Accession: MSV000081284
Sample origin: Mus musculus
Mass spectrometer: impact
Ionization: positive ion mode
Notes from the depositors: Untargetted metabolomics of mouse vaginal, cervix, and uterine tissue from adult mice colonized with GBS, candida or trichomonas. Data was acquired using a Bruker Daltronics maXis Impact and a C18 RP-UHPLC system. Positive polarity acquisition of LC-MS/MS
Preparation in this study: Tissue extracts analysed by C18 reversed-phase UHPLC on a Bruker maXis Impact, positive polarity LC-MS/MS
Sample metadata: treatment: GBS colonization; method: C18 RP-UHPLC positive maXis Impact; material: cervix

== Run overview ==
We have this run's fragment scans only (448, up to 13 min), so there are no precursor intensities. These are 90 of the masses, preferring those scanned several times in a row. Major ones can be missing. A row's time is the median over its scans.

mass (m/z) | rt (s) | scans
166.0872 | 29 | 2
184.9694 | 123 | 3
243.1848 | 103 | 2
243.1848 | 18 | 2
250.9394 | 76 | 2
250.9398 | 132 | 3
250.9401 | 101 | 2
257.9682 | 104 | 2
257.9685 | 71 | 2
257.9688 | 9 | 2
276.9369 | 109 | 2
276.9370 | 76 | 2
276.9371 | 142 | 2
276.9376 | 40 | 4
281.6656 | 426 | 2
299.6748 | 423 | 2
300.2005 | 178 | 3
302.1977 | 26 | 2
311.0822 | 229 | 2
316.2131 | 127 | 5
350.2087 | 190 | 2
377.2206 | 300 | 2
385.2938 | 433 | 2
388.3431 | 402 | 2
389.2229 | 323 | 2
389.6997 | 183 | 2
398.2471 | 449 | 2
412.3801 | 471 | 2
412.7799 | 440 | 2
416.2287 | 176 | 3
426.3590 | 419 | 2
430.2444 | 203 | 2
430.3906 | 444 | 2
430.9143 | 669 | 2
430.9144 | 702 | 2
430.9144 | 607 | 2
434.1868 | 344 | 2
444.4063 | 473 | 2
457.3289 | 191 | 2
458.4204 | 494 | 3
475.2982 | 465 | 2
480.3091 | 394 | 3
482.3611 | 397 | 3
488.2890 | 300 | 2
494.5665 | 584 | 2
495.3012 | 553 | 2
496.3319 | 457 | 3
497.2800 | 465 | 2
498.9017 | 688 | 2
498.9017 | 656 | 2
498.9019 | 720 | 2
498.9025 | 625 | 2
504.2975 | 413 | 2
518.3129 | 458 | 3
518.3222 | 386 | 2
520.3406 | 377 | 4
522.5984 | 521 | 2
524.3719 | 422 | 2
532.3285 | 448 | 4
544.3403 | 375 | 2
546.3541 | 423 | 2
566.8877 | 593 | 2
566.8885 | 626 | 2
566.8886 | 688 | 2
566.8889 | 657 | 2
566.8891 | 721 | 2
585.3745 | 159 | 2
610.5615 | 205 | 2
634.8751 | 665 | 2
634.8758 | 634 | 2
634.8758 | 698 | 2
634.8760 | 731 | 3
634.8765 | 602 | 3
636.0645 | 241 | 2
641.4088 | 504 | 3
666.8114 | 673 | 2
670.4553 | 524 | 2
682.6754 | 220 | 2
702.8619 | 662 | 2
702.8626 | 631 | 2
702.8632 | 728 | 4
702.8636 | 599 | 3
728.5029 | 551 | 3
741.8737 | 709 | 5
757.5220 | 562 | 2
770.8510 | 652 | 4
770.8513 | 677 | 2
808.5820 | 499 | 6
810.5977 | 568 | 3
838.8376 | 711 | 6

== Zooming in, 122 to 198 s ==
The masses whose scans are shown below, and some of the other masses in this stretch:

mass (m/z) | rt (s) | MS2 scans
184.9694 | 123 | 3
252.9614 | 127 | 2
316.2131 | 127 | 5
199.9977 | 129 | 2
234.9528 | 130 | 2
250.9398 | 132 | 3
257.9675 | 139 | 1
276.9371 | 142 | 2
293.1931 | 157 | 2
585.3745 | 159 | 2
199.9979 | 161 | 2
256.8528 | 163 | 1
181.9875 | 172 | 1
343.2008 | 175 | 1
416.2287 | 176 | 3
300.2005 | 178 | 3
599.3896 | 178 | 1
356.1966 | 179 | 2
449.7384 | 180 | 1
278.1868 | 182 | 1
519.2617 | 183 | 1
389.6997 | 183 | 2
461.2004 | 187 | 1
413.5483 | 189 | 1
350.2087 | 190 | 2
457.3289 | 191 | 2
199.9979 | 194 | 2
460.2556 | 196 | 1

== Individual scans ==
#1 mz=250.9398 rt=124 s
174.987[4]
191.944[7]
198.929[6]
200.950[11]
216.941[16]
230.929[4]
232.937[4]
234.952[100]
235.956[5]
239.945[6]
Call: Reads as inorganic or metal-containing ion. Confidence 0.80.

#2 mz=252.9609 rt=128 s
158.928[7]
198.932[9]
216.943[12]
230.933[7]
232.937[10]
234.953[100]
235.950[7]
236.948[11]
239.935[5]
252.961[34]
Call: Reads as inorganic or metal-containing ion. Confidence 0.80.

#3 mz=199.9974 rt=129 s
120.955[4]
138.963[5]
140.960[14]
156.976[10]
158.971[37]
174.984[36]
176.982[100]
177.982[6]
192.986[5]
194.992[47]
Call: Reads as inorganic or metal-containing ion. Confidence 0.80.

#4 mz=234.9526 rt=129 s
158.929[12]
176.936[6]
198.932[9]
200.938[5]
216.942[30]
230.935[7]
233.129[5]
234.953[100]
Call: Reads as inorganic or metal-containing ion. Confidence 0.80.

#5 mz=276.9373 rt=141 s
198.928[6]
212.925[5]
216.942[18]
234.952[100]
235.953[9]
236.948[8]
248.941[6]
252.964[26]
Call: Reads as inorganic or metal-containing ion. Confidence 0.80.

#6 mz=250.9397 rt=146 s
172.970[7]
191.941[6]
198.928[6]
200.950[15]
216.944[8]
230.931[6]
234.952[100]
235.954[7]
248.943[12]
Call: Reads as inorganic or metal-containing ion. Confidence 0.80.

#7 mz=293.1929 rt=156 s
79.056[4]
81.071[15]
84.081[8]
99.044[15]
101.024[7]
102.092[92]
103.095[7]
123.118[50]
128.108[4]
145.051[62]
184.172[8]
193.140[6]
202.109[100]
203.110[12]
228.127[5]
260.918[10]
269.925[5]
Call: Low-mass fragments fit 123.118 C9H15+, 84.081 C5H10N+, 81.071 C6H9+.

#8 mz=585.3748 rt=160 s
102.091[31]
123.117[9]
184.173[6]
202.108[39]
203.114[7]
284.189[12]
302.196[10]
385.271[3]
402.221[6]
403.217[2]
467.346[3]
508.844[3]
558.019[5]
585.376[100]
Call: Likely formula C30H52N2O9 ([M+H]+, ion C30H53N2O9+). Confidence 0.73.
Annotated peaks:
  m/z 102.091 C5H12NO+
  m/z 123.117 C9H15+
  m/z 202.108 C9H16NO4+
  m/z 284.189 C18H24N2O+•
  m/z 385.271 C20H37N2O5+
  m/z 585.376 C30H53N2O9+ (precursor)

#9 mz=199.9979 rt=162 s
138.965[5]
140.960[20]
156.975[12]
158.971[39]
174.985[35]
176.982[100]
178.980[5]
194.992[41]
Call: Reads as inorganic or metal-containing ion. Confidence 0.80.

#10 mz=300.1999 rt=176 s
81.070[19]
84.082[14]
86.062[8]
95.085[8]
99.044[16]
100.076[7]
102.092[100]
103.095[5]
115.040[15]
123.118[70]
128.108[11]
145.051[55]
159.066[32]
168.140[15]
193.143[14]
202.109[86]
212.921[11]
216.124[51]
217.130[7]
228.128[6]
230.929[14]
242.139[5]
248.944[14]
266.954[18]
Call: Likely magnesium adduct ion: MgC12H31NO4Na+. Confidence 0.56.

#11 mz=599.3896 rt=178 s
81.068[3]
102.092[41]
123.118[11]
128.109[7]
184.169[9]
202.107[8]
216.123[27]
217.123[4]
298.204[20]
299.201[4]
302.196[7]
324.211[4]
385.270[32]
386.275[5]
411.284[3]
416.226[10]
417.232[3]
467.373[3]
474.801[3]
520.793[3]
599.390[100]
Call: Low-mass fragments fit 128.109 C7H14NO+, 123.118 C9H15+.

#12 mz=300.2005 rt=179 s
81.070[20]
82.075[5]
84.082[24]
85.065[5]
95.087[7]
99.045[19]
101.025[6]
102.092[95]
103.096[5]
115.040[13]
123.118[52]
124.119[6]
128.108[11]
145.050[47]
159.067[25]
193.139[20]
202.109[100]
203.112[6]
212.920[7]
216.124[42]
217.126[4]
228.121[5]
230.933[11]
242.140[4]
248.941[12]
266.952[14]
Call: Likely magnesium adduct ion: MgC12H31NO4Na+. Confidence 0.56.

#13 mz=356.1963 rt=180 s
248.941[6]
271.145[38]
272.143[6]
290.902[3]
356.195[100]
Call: Likely formula C18H27N3O3 ([M+Na]+, ion C18H27N3NaO3+). This ion alone may not settle the call. Confidence 0.83.
Annotated peaks:
  m/z 271.145 C16H19N2O2+
  m/z 356.195 C18H27N3NaO3+ (precursor)

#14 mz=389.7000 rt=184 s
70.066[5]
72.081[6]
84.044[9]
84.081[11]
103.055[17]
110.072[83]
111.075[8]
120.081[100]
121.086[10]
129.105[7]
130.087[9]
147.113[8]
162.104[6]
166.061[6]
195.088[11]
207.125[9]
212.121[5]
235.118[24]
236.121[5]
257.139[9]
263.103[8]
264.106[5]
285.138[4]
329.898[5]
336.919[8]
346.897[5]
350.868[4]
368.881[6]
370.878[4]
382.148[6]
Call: Low-mass fragments fit 147.113 C6H15N2O2+, 120.081 C8H10N+, 103.055 C8H7+, 84.081 C5H10N+, 84.044 C4H6NO+, 72.081 C4H10N+, 70.066 C4H8N+. Possible markers: 120.081 (phenylalanine immonium).

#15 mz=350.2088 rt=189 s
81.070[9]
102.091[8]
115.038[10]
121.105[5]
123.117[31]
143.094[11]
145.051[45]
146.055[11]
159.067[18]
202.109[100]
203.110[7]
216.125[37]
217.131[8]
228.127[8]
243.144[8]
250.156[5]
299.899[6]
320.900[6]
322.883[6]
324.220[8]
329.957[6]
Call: Likely formula C18H27N3O4 ([M+H]+, ion C18H28N3O4+). This scan alone may not settle the call. Confidence 0.73.
Annotated peaks:
  m/z 81.070 C6H9+
  m/z 102.091 C5H12NO+
  m/z 123.117 C9H15+
  m/z 145.051 C6H9O4+
  m/z 159.067 C7H11O4+
  m/z 202.109 C9H16NO4+
  m/z 216.125 C10H18NO4+
  m/z 250.156 C13H20N3O2+
Chance of each structure for C18H27N3O4 [M+H]+:
  Leu-Ala-Phe, CC(C)CC(N)C(=O)NC(C)C(=O)NC(Cc1ccccc1)C(=O)O 6%
  Phe-Ala-Ile, CCC(C)C(NC(=O)C(C)NC(=O)C(N)Cc1ccccc1)C(=O)O 6%
  Phe-Ile-Ala, CCC(C)C(NC(=O)C(N)Cc1ccccc1)C(=O)NC(C)C(=O)O 4%
  Ala-Phe-Leu, CC(C)CC(NC(=O)C(Cc1ccccc1)NC(=O)C(C)N)C(=O)O 4%
  Phe-Leu-Ala, CC(C)CC(NC(=O)C(N)Cc1ccccc1)C(=O)NC(C)C(=O)O 4%
  not listed 76%

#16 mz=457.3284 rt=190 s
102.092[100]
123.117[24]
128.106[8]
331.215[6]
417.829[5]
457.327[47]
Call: Best ion formula, uncertain: C24H45N2O6+. Confidence 0.84.
Annotated peaks:
  m/z 102.092 C5H12NO+
  m/z 123.117 C9H15+
  m/z 331.215 C17H31O6+
  m/z 457.327 C24H45N2O6+ (precursor)
Chance of each structure for C24H44N2O6 [M+H]+:
  bis[1-(2-hydroxyethyl)-2,2,6,6-tetramethylpiperidin-4-yl], CC1(C)CC(OC(=O)C(=O)OC2CC(C)(C)N(CCO)C(C)(C)C2)CC(C)(C)N1CCO 35%
  CCON1C(C)(C)CC(OC(=O)CCC(=O)OC2CC(C)(C)N(O)C(C)(C)C2)CC1(C)C 8%
  CC1(C)CC(C(=O)OOC(=O)C2CC(C)(C)N(CCO)C(C)(C)C2)CC(C)(C)N1CCO 5%
  not listed 52%

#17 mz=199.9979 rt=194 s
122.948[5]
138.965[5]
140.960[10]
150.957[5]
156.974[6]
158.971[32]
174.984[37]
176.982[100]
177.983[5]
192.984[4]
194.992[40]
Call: Reads as inorganic or metal-containing ion. Confidence 0.80.

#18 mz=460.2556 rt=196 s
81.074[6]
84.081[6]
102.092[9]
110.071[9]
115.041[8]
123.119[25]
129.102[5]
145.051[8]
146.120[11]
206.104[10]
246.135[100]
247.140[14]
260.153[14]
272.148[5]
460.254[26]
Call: Low-mass fragments fit 110.071 C5H8N3+, 102.092 C5H12NO+, 84.081 C5H10N+.

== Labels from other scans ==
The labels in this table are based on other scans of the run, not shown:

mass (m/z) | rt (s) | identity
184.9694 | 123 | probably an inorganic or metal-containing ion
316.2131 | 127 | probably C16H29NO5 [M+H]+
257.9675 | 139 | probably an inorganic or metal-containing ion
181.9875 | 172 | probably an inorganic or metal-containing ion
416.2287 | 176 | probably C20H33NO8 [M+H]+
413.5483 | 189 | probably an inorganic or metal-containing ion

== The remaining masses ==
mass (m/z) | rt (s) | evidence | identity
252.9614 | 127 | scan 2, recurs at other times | probably an inorganic or metal-containing ion (perhaps background, or a peak's tail)
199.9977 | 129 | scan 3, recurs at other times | probably an inorganic or metal-containing ion (perhaps background, or a peak's tail)
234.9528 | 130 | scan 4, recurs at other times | probably an inorganic or metal-containing ion (perhaps background, or a peak's tail)
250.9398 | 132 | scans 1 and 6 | probably an inorganic or metal-containing ion
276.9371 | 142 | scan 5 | probably an inorganic or metal-containing ion
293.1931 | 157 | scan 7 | not assigned
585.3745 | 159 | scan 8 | probably C30H52N2O9 [M+H]+
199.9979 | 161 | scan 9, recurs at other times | probably an inorganic or metal-containing ion (perhaps background, or a peak's tail)
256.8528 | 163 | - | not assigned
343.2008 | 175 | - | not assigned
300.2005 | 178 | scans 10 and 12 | probably a magnesium adduct ion
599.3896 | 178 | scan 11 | not assigned
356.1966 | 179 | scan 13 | probably C18H27N3O3 [M+Na]+
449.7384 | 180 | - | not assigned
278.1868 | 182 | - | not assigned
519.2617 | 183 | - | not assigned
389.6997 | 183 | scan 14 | not assigned
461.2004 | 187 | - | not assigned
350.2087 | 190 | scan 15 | probably C18H27N3O4 [M+H]+
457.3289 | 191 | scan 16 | tentatively C24H45N2O6+
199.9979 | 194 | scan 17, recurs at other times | probably an inorganic or metal-containing ion (perhaps background, or a peak's tail)
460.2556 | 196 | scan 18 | not assigned